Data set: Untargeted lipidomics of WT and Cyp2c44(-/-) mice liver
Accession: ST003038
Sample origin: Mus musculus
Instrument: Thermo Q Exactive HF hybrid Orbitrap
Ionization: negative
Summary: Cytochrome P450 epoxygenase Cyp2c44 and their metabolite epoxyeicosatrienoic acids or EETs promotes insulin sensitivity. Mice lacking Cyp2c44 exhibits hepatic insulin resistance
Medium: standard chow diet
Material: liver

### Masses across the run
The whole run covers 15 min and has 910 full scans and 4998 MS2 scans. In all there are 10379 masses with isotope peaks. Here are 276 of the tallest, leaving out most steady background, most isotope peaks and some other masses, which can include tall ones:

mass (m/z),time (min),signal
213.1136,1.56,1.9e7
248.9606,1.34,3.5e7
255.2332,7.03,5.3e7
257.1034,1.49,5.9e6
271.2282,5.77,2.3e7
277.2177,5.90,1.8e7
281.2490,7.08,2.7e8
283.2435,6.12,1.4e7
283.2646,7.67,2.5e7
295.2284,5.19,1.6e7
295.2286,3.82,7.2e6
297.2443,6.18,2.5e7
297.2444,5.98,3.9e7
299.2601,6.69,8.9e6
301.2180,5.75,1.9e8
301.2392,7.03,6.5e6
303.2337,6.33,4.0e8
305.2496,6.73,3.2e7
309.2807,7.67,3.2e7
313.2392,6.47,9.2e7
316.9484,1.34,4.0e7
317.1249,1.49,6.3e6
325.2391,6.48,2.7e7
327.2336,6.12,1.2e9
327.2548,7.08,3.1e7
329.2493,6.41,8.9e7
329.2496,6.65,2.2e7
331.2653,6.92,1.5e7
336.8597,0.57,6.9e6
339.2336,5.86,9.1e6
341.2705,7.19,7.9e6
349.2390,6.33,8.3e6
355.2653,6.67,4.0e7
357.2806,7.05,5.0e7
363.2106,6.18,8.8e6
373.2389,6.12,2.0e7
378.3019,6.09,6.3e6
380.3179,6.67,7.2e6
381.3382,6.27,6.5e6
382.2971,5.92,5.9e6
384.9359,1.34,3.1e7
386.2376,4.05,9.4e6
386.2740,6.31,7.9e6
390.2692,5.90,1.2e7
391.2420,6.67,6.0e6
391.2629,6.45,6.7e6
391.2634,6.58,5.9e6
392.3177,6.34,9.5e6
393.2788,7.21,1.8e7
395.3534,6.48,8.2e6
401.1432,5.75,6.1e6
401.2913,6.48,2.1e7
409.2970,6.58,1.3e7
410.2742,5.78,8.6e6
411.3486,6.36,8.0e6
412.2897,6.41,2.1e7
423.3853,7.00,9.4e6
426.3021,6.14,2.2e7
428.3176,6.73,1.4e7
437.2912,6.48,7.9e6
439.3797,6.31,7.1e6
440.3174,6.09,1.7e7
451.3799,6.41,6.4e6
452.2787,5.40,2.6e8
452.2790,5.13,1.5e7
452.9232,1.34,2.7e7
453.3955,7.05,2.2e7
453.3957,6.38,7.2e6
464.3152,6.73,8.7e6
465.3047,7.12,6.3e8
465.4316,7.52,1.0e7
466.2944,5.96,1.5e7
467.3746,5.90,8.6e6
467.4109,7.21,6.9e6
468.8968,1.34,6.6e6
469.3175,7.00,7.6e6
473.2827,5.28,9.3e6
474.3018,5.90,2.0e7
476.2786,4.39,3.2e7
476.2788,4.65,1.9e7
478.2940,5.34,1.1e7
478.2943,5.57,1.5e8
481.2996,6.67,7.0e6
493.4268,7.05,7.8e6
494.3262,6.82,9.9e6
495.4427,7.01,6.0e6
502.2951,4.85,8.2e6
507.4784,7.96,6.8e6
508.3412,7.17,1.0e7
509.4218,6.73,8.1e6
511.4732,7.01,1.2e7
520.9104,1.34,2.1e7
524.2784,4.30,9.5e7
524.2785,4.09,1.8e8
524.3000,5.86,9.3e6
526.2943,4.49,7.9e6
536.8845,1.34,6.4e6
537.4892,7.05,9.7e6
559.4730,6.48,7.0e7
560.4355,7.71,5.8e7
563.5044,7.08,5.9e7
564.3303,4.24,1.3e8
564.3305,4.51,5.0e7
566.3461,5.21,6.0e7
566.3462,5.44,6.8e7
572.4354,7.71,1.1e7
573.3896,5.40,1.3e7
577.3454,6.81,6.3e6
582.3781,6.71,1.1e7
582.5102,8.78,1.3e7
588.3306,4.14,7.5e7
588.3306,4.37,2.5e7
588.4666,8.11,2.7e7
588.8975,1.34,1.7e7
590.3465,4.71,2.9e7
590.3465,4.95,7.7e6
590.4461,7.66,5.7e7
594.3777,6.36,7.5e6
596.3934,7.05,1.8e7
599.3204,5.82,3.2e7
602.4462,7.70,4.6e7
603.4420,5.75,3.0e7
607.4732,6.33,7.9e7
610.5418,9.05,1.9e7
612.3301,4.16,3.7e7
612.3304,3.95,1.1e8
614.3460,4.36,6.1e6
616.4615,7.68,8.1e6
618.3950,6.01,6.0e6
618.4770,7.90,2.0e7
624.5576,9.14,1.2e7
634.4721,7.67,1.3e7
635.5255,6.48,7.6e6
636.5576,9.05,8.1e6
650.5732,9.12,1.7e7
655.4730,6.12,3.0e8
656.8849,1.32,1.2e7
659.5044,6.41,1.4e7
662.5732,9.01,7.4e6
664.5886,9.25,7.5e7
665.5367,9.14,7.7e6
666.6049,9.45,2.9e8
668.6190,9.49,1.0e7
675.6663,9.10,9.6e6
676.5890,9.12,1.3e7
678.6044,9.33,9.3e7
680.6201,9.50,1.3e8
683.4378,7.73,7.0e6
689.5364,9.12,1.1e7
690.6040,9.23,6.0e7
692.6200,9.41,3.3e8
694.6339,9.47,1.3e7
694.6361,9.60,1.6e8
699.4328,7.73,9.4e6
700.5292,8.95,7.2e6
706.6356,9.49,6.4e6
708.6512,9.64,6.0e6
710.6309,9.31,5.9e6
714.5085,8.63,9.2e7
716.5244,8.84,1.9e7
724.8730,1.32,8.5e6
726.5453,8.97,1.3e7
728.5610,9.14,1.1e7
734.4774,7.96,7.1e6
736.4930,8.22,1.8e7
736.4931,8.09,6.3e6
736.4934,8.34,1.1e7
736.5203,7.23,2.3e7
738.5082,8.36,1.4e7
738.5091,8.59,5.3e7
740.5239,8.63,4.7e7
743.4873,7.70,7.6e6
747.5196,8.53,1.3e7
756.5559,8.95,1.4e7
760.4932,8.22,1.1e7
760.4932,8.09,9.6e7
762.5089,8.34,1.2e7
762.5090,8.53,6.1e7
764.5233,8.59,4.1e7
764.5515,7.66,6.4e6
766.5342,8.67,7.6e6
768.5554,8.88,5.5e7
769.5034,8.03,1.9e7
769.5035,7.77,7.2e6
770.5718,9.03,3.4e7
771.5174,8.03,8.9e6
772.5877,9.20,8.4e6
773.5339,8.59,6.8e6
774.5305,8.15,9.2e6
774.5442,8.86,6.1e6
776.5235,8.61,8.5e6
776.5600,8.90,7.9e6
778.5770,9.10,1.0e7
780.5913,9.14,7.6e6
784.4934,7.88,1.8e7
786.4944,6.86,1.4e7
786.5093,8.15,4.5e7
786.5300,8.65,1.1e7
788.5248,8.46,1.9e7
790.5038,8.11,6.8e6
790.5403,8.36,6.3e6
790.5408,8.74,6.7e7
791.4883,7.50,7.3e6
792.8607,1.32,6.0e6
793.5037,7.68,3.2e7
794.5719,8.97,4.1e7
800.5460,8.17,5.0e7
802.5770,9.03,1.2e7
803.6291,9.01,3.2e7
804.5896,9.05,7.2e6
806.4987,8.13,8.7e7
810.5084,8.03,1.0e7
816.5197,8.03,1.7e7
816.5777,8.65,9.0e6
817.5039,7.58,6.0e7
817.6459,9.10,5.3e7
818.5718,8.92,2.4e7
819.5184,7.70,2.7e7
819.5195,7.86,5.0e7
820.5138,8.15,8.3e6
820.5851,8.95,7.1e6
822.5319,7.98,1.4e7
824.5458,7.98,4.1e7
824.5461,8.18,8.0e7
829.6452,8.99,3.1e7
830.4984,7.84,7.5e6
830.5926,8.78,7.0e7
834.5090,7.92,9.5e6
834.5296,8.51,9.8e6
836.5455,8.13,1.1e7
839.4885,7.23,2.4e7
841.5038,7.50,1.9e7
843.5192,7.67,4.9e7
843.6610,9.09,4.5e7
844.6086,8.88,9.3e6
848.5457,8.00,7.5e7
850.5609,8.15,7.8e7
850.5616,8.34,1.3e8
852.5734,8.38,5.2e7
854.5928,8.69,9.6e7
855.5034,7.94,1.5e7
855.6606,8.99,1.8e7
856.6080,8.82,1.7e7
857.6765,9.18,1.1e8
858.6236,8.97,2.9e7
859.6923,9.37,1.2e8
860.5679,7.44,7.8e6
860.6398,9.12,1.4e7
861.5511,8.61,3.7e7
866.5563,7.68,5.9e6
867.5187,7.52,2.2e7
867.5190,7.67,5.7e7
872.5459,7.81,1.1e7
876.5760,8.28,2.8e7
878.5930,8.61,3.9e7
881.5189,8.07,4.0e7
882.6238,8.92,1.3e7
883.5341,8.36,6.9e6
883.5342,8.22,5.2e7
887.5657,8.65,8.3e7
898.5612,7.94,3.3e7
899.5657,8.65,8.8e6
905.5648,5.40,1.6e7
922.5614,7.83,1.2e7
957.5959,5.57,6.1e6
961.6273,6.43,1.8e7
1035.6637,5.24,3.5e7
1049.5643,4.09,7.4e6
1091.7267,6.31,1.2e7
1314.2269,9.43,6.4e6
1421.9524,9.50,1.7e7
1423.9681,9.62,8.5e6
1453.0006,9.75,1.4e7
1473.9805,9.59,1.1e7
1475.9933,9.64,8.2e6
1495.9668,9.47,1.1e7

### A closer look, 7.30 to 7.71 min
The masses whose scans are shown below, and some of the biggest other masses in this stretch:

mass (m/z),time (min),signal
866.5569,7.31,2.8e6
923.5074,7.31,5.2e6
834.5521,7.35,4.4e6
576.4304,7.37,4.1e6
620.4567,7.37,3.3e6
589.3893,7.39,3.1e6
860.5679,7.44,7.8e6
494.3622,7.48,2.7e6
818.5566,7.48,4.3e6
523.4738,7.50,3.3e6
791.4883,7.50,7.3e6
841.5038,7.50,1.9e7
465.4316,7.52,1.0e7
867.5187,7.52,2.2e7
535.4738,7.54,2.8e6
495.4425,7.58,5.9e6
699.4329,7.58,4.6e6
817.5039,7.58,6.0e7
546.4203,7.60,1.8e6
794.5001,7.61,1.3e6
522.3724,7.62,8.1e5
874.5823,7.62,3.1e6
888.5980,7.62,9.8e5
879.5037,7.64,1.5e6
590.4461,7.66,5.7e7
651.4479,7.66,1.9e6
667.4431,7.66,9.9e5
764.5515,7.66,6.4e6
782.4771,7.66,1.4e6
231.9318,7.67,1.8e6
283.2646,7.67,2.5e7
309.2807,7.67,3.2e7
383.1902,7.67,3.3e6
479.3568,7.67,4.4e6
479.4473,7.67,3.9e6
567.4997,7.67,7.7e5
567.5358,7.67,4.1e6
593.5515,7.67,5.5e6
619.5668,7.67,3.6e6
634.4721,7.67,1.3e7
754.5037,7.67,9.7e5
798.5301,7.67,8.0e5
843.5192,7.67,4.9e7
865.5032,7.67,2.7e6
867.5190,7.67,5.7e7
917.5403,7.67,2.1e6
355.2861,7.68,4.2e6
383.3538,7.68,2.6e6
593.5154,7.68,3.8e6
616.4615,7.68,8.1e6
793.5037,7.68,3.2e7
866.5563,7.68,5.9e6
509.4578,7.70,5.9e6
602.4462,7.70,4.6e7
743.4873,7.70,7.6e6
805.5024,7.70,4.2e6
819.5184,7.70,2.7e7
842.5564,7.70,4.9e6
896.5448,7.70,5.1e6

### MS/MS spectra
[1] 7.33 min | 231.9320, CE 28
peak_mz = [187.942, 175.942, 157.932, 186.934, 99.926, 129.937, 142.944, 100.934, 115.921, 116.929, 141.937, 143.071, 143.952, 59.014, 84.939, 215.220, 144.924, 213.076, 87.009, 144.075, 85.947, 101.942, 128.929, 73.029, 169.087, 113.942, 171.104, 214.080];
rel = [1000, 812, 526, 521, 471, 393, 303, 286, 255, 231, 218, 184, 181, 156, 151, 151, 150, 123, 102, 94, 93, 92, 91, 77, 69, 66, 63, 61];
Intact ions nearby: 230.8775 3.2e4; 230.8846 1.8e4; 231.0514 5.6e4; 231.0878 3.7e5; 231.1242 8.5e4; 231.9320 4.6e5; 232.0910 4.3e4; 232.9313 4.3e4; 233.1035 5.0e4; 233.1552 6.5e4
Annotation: Likely inorganic or metal-containing ion.

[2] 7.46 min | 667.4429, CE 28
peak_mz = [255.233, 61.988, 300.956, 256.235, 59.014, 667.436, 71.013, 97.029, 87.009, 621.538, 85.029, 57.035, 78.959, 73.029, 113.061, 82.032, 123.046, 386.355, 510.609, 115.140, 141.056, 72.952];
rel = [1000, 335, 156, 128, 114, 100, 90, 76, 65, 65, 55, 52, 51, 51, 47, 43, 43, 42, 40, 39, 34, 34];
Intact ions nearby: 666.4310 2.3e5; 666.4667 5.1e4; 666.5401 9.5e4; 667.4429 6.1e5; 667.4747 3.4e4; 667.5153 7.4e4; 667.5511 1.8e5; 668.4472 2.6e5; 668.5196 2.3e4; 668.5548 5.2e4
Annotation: Small ions: 97.029 C5H5O2-, 87.009 C3H3O3-, 85.029 C4H5O2-, 59.014 C2H3O2-, 57.035 C3H5O-. No confident formula. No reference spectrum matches.

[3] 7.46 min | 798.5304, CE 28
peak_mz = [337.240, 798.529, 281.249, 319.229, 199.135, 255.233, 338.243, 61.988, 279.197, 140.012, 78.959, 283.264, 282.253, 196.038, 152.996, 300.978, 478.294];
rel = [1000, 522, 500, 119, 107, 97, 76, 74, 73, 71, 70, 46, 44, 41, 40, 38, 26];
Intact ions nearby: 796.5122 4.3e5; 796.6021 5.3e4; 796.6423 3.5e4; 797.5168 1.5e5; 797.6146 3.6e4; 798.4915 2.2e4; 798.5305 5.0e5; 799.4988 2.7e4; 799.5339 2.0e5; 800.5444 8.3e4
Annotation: [M-H]- of PE 38:4;O2, C43H78NO10P.
Peak assignments:
798.529 C43H77NO10P- precursor
337.240 C20H33O4-
319.229 C20H31O3-
283.264 C18H35O2-
281.249 C18H33O2-
279.197 C17H27O3-
255.233 C16H31O2-
199.135 C11H19O3-
196.038 C5H11NO5P-
152.996 C3H6O5P-
140.012 C2H7NO4P-
78.959 O3P-

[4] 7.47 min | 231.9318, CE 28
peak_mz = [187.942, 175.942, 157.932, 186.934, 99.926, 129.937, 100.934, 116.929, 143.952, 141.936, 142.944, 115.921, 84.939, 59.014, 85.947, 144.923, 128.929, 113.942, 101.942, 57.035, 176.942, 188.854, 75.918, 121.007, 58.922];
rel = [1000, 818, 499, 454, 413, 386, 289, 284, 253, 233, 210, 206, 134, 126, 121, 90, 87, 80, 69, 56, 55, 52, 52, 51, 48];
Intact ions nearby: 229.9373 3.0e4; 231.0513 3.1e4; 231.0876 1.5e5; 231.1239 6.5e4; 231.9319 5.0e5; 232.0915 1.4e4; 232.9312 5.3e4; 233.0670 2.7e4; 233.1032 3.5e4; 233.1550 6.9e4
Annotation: Likely inorganic or metal-containing ion.

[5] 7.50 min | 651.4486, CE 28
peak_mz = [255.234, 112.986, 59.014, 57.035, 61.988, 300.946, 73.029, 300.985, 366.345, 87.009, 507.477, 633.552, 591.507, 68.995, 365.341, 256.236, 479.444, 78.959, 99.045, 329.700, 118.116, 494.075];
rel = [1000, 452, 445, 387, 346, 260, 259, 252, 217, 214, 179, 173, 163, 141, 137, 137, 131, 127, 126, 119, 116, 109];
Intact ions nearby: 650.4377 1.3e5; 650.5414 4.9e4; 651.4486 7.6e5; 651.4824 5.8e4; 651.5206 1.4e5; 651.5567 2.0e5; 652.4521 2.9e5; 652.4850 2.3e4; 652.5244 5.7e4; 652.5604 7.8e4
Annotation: Small ions: 99.045 C5H7O2-, 87.009 C3H3O3-, 59.014 C2H3O2-, 57.035 C3H5O-. No confident formula. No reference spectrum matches.

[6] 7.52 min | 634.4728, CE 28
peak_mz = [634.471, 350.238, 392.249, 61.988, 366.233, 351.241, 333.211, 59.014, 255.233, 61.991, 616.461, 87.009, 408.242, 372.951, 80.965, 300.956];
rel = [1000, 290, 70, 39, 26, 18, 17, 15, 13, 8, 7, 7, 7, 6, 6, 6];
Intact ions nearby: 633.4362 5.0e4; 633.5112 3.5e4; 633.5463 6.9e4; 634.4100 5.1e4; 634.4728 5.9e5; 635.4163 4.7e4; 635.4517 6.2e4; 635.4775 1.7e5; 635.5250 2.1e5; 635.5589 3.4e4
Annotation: Ranked ion formulas (unconfirmed): C34H68NO7S- 0.89. Under C34H68NO7S-: assigned ions: 392.249 C19H38NO5S-, 366.233 C17H36NO5S-, 350.238 C17H36NO4S-, 333.211 C17H33O4S-, 255.233 C16H31O2-, 59.014 C2H3O2-. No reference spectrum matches.

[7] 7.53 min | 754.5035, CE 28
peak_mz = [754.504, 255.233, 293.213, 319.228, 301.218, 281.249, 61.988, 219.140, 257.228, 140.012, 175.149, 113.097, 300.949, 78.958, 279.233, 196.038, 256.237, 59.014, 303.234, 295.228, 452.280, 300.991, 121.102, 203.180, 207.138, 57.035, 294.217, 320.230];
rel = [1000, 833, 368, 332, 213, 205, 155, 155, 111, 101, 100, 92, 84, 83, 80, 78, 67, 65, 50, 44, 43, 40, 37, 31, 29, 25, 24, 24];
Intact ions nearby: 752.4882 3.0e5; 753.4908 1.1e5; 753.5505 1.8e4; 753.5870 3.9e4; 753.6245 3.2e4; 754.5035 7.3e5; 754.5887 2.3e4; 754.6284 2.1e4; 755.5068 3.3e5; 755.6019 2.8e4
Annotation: The ion is C41H73NO9P-. Class: Glycerophospholipids.
Peak assignments:
754.504 C41H73NO9P- precursor
452.280 C21H43NO7P-
319.228 C20H31O3-
303.234 C20H31O2-
301.218 C20H29O2-
295.228 C18H31O3-
293.213 C18H29O3-
281.249 C18H33O2-
279.233 C18H31O2-
257.228 C19H29-
255.233 C16H31O2-
219.140 C14H19O2-
196.038 C5H11NO5P-
175.149 C13H19-
140.012 C2H7NO4P-
121.102 C9H13-
113.097 C7H13O-
78.958 O3P-
59.014 C2H3O2-

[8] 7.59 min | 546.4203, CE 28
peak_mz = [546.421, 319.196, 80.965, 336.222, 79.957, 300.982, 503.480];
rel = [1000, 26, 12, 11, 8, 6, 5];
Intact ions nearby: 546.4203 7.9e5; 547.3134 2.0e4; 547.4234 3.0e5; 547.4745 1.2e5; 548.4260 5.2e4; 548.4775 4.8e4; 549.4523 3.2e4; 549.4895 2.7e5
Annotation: Ion C30H60NO5S-, likely [M-H]- of C30H61NO5S; structure open. Class: Fatty Acyls.
Ranked candidates for C30H61NO5S [M-H]-:
3-hydroxy-2-(tetradecanoylamino)hexadecane-1-sulfonic acid, CCCCCCCCCCCCCC(=O)NC(CS(=O)(=O)O)C(O)CCCCCCCCCCCCC: 0.48
none of these: 0.52
Peak assignments:
546.421 C30H60NO5S- precursor
336.222 C16H34NO4S-
319.196 C16H31O4S-
80.965 HO3S-

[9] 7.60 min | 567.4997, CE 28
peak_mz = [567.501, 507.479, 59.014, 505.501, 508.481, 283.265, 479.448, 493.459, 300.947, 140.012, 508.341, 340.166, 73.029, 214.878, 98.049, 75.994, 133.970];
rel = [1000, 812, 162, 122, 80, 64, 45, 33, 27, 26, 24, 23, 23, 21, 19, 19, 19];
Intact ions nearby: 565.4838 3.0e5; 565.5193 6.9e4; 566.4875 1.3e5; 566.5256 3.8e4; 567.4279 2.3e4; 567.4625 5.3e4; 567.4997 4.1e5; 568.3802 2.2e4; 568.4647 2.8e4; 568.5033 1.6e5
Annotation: The ion is C35H67O5-.
Peak assignments:
567.501 C35H67O5- precursor
507.479 C33H63O3- (C2H4O2 lost)
505.501 C34H65O2- (CH2O3 lost)
479.448 C31H59O3- (C4H8O2 lost)
283.265 C18H35O2-
59.014 C2H3O2-

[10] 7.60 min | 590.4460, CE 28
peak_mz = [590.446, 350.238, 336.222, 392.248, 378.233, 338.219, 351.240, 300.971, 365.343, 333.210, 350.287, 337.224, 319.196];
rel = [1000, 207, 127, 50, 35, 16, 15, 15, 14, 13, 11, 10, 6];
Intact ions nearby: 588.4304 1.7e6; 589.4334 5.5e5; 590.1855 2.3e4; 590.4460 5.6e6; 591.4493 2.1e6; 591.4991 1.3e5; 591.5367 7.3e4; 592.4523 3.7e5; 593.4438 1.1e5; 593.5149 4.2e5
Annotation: Tentative composition C32H64NO6S-.
Ranked candidates for C32H65NO6S [M-H]-:
CC(C)CCCCCCCCCCCC(O)C(CS(=O)(=O)O)NC(=O)C(O)CCCCCCCCCCC(C)C: 0.08
CCCCCCCCCCCCCCC(O)C(CS(=O)(=O)O)NC(=O)C(O)CCCCCCCCCCCCC: 0.04
none of these: 0.88
Peak assignments:
590.446 C32H64NO6S- precursor
392.248 C19H38NO5S-
378.233 C18H36NO5S-
365.343 C24H45O2-
350.238 C17H36NO4S-
336.222 C16H34NO4S-
333.210 C17H33O4S-

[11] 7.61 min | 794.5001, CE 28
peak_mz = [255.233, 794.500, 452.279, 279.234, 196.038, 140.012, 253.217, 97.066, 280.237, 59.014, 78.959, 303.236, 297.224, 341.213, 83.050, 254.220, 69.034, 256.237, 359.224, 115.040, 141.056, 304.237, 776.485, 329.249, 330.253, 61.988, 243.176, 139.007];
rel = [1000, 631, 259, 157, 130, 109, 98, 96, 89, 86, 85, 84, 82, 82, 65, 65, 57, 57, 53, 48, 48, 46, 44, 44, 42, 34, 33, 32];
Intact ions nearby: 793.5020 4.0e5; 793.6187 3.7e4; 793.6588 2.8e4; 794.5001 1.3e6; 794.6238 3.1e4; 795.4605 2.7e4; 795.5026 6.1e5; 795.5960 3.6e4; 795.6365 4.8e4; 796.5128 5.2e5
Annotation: Ion C43H73NO10P-, likely [M-H]- of C43H74NO10P; structure open.
Peak assignments:
794.500 C43H73NO10P- precursor
452.279 C21H43NO7P-
359.224 C22H31O4-
341.213 C22H29O3-
329.249 C22H33O2-
297.224 C21H29O-
279.234 C18H31O2-
255.233 C16H31O2-
253.217 C16H29O2-
196.038 C5H11NO5P-
141.056 C7H9O3-
140.012 C2H7NO4P-
115.040 C5H7O3-
97.066 C6H9O-
83.050 C5H7O-
78.959 O3P-
59.014 C2H3O2-

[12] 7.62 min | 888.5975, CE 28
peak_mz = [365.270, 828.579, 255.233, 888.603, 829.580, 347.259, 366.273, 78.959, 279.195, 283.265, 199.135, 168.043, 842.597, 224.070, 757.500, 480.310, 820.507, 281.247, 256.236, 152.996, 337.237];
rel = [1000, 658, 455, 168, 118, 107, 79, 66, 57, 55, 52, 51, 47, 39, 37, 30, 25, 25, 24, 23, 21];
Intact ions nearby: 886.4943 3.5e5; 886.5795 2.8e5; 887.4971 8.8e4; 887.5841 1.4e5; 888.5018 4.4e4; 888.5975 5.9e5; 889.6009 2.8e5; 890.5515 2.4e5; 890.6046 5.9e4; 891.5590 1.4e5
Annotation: [M+HCOO]- of PC 38:3;O2, C46H86NO10P.
Peak assignments:
888.603 C47H87NO12P- precursor
828.579 C45H83NO10P- (C2H4O2 lost)
365.270 C22H37O4-
347.259 C22H35O3-
283.265 C18H35O2-
255.233 C16H31O2-
199.135 C11H19O3-
168.043 C4H11NO4P-
78.959 O3P-

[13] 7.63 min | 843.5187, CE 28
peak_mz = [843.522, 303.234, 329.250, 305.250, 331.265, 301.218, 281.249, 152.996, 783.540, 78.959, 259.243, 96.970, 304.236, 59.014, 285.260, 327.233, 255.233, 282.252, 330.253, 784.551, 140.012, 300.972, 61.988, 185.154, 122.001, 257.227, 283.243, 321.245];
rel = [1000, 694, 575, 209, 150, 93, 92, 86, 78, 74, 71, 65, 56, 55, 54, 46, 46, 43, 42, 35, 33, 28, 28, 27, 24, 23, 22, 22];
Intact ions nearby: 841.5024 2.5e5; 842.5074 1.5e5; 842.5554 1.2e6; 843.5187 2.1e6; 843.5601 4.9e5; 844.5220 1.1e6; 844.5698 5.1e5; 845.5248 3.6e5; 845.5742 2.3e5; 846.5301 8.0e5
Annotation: Lipid: PG 20:4_22:5 (C48H77O10P, [M-H]-). Chain lengths come from the fragments; sn-positions and double-bond positions are open.
Peak assignments:
843.522 C48H76O10P- precursor
331.265 C22H35O2-
329.250 C22H33O2-
327.233 C22H31O2-
305.250 C20H33O2-
303.234 C20H31O2-
301.218 C20H29O2-
285.260 C21H33-
281.249 C18H33O2-
259.243 C19H31-
255.233 C16H31O2-
152.996 C3H6O5P-
96.970 H2O4P-
78.959 O3P-
59.014 C2H3O2-

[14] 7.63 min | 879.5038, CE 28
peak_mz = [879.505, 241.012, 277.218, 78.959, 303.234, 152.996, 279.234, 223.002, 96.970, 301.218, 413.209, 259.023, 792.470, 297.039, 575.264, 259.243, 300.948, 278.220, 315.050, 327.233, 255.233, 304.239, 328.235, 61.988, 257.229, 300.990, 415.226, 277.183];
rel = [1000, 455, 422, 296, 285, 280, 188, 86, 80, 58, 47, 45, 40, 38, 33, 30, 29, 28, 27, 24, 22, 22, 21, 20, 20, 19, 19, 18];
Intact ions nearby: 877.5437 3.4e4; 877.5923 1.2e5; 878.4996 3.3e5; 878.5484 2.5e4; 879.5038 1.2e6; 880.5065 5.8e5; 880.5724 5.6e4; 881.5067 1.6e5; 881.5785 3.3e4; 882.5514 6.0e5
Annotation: The fragments point to phosphatidylinositol: PI 18:3_20:4, C47H77O13P, [M-H]-.
Peak assignments:
879.505 C47H76O13P- precursor
575.264 C27H44O11P-
415.226 C21H36O6P-
413.209 C21H34O6P-
327.233 C22H31O2-
315.050 C9H16O10P-
303.234 C20H31O2-
301.218 C20H29O2-
297.039 C9H14O9P-
279.234 C18H31O2-
277.218 C18H29O2-
259.243 C19H31-
259.023 C6H12O9P-
257.229 C19H29-
255.233 C16H31O2-
241.012 C6H10O8P-
223.002 C6H8O7P-
152.996 C3H6O5P-
96.970 H2O4P-
78.959 O3P-

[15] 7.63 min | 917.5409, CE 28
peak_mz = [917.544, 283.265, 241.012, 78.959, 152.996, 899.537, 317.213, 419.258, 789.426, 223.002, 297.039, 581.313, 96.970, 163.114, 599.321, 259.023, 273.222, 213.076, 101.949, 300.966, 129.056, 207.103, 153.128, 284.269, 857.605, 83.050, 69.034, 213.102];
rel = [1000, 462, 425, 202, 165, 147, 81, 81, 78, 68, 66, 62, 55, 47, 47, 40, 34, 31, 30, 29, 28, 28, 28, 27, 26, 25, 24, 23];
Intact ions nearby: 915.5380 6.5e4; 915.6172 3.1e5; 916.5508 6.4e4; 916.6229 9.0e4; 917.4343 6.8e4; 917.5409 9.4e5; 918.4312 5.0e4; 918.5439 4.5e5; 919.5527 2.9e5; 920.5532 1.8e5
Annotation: The ion is C47H82O15P-.
Peak assignments:
917.544 C47H82O15P- precursor
599.321 C27H52O12P-
317.213 C20H29O3-
297.039 C9H14O9P-
283.265 C18H35O2-
273.222 C19H29O-
259.023 C6H12O9P-
241.012 C6H10O8P-
223.002 C6H8O7P-
207.103 C12H15O3-
163.114 C11H15O-
153.128 C10H17O-
152.996 C3H6O5P-
129.056 C6H9O3-
96.970 H2O4P-
83.050 C5H7O-
78.959 O3P-
69.034 C4H5O-

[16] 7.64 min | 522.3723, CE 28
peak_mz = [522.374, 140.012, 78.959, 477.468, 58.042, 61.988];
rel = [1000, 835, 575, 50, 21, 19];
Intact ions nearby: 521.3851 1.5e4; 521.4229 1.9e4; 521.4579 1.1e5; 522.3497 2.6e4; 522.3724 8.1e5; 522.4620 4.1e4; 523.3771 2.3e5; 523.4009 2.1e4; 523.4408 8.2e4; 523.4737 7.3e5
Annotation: Formula C30H54NO4P ([M-H]-), rings plus double bonds: 5. No structure assigned.
Peak assignments:
522.374 C30H53NO4P- precursor
140.012 C2H7NO4P-
78.959 O3P-

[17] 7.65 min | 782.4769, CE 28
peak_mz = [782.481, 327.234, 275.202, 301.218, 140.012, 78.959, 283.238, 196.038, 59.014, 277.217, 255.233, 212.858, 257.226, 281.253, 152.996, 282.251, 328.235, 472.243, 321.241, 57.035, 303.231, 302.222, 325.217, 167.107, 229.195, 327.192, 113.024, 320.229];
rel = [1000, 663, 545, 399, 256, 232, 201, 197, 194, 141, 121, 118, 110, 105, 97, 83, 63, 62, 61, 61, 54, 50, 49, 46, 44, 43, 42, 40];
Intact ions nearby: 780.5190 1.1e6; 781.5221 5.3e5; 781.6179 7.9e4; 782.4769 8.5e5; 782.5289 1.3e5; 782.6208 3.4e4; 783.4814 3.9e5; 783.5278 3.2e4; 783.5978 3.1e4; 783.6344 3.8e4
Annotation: Level 3: PE 40:10 | C45H70NO8P | [M-H]-. Only the total of carbons and double bonds is known.
Peak assignments:
782.481 C45H69NO8P- precursor
327.234 C22H31O2-
301.218 C20H29O2-
277.217 C18H29O2-
275.202 C18H27O2-
255.233 C16H31O2-
196.038 C5H11NO5P-
167.107 C10H15O2-
152.996 C3H6O5P-
140.012 C2H7NO4P-
113.024 C5H5O3-
78.959 O3P-
59.014 C2H3O2-
57.035 C3H5O-

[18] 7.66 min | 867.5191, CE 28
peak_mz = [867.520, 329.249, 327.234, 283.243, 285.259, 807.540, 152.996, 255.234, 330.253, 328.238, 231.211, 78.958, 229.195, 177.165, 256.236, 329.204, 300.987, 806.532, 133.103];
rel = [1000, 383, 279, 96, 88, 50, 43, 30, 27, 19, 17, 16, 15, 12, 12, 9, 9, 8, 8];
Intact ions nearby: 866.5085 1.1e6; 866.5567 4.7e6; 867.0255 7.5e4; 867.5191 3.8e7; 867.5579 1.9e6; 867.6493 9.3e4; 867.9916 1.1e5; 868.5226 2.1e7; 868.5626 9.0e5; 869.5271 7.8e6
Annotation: [M-H]- of PG 22:5_22:6, C50H77O10P (rule-based lipid annotation).
Peak assignments:
867.520 C50H76O10P- precursor
329.249 C22H33O2-
327.234 C22H31O2-
285.259 C21H33-
283.243 C21H31-
255.234 C16H31O2-
231.211 C17H27-
152.996 C3H6O5P-
78.958 O3P-

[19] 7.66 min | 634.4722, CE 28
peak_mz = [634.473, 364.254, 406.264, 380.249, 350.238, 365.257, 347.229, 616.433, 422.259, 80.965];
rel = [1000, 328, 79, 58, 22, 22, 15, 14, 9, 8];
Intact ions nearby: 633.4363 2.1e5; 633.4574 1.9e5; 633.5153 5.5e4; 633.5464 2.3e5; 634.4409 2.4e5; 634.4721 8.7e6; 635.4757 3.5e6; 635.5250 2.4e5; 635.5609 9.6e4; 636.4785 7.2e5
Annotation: Ranked ion formulas (unconfirmed): C34H68NO7S- 0.53. Under C34H68NO7S-: fragments: 406.264 C20H40NO5S-, 380.249 C18H38NO5S-, 364.254 C18H38NO4S-, 350.238 C17H36NO4S-. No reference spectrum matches.

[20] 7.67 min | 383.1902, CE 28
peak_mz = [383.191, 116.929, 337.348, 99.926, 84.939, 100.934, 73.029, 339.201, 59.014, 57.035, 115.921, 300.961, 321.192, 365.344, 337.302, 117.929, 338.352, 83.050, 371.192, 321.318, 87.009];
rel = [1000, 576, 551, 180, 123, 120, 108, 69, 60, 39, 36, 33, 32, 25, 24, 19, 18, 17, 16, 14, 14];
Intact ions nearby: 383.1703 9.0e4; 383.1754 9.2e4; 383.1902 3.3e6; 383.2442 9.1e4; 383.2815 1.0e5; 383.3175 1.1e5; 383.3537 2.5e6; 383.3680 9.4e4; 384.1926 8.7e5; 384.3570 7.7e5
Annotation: Neutral losses: CO2 to 339.201. Small ions: 73.029 C3H5O2-, 59.014 C2H3O2-, 57.035 C3H5O-. No confident formula. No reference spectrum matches.

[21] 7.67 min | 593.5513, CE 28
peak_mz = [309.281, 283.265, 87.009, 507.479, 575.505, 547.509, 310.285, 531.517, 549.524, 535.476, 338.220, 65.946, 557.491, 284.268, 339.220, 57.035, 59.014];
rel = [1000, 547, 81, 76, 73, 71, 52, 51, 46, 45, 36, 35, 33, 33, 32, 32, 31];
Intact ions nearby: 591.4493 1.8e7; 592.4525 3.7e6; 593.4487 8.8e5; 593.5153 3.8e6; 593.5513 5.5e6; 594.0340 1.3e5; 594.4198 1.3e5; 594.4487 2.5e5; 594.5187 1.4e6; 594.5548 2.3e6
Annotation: The ion is C38H73O4-. Class: Fatty Acyls.
Peak assignments:
549.524 C36H69O3- (C2H4O lost)
547.509 C36H67O3- (C2H6O lost)
531.517 C36H67O2- (C2H6O2 lost)
507.479 C33H63O3- (C5H10O lost)
309.281 C20H37O2-
283.265 C18H35O2-
87.009 C3H3O3-

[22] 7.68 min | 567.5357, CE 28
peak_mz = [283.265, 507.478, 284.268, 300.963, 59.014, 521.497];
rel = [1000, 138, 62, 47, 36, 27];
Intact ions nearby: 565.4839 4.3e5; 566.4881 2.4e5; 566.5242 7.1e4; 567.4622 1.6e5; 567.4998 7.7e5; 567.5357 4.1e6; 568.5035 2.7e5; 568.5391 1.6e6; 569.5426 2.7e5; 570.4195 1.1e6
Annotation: The ion is C36H71O4-.
Peak assignments:
507.478 C33H63O3- (C3H8O lost)
283.265 C18H35O2-

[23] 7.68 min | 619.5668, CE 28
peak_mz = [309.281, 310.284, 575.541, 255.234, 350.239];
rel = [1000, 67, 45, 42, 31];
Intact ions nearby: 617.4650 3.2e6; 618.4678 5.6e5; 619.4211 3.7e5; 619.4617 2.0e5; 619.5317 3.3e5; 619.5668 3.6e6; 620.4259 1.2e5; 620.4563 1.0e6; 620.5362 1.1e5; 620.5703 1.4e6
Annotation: The ion is C40H75O4-. Class: Fatty Acyls.
Peak assignments:
575.541 C38H71O3- (C2H4O lost)
309.281 C20H37O2-
255.234 C16H31O2-

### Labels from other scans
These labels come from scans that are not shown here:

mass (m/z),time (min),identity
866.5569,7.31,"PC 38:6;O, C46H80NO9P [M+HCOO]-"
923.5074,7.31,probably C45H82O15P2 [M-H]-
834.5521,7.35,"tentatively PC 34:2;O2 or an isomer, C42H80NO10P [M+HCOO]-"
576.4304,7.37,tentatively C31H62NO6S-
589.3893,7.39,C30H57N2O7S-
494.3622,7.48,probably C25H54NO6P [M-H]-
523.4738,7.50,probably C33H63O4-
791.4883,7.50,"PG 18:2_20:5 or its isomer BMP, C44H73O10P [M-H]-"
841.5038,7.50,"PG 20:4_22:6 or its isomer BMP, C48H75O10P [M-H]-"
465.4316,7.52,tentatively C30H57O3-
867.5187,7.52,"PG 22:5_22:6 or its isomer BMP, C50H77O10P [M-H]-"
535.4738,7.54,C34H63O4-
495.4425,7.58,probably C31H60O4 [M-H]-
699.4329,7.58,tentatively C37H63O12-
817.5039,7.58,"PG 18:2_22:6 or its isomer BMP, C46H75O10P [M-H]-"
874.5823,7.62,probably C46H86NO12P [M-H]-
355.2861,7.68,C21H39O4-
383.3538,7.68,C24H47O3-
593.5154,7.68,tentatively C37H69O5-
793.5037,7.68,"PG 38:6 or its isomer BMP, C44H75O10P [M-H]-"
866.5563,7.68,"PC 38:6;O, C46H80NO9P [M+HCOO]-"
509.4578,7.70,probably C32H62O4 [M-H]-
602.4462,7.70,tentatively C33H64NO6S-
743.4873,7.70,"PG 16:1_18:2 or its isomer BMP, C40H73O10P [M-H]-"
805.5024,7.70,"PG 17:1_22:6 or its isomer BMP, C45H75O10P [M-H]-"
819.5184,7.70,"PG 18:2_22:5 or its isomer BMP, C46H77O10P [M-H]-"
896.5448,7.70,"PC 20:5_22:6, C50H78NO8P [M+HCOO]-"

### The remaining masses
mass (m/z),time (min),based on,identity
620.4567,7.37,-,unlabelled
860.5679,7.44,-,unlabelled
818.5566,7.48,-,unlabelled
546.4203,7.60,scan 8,probably C30H61NO5S [M-H]-
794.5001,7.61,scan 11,probably C43H74NO10P [M-H]-
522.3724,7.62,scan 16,probably C30H54NO4P [M-H]-
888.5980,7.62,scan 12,"PC 38:3;O2, C46H86NO10P [M+HCOO]-"
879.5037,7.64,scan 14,"PI 18:3_20:4, C47H77O13P [M-H]-"
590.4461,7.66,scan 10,tentatively C32H64NO6S-
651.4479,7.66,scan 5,unlabelled
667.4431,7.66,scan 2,unlabelled
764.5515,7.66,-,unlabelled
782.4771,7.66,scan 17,"PE 40:10, C45H70NO8P [M-H]-"
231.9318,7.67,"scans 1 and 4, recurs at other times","probably an inorganic or metal-containing ion (perhaps background, or a peak's tail)"
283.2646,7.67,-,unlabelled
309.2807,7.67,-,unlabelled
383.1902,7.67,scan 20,unlabelled
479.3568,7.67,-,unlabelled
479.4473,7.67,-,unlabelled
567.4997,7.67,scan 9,C35H67O5-
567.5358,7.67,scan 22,C36H71O4-
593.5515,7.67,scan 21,C38H73O4-
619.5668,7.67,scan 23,C40H75O4-
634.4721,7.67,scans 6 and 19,unlabelled
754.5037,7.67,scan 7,C41H73NO9P-
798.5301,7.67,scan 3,"PE 38:4;O2, C43H78NO10P [M-H]-"
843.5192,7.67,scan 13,"PG 20:4_22:5 or its isomer BMP, C48H77O10P [M-H]-"
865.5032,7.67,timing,probably [M+Na-2H]- of the molecule that gives 843.5192 (PG 20:4_22:5 or its isomer BMP)
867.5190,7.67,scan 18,"PG 22:5_22:6 or its isomer BMP, C50H77O10P [M-H]-"
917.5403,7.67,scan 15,C47H82O15P-
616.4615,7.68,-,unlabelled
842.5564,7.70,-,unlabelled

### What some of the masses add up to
- At 7.67 min, 2 masses probably come from one molecule, PG 20:4_22:5 or its isomer BMP (C48H77O10P): 843.5192 [M-H]- and 865.5032 [M+Na-2H]-.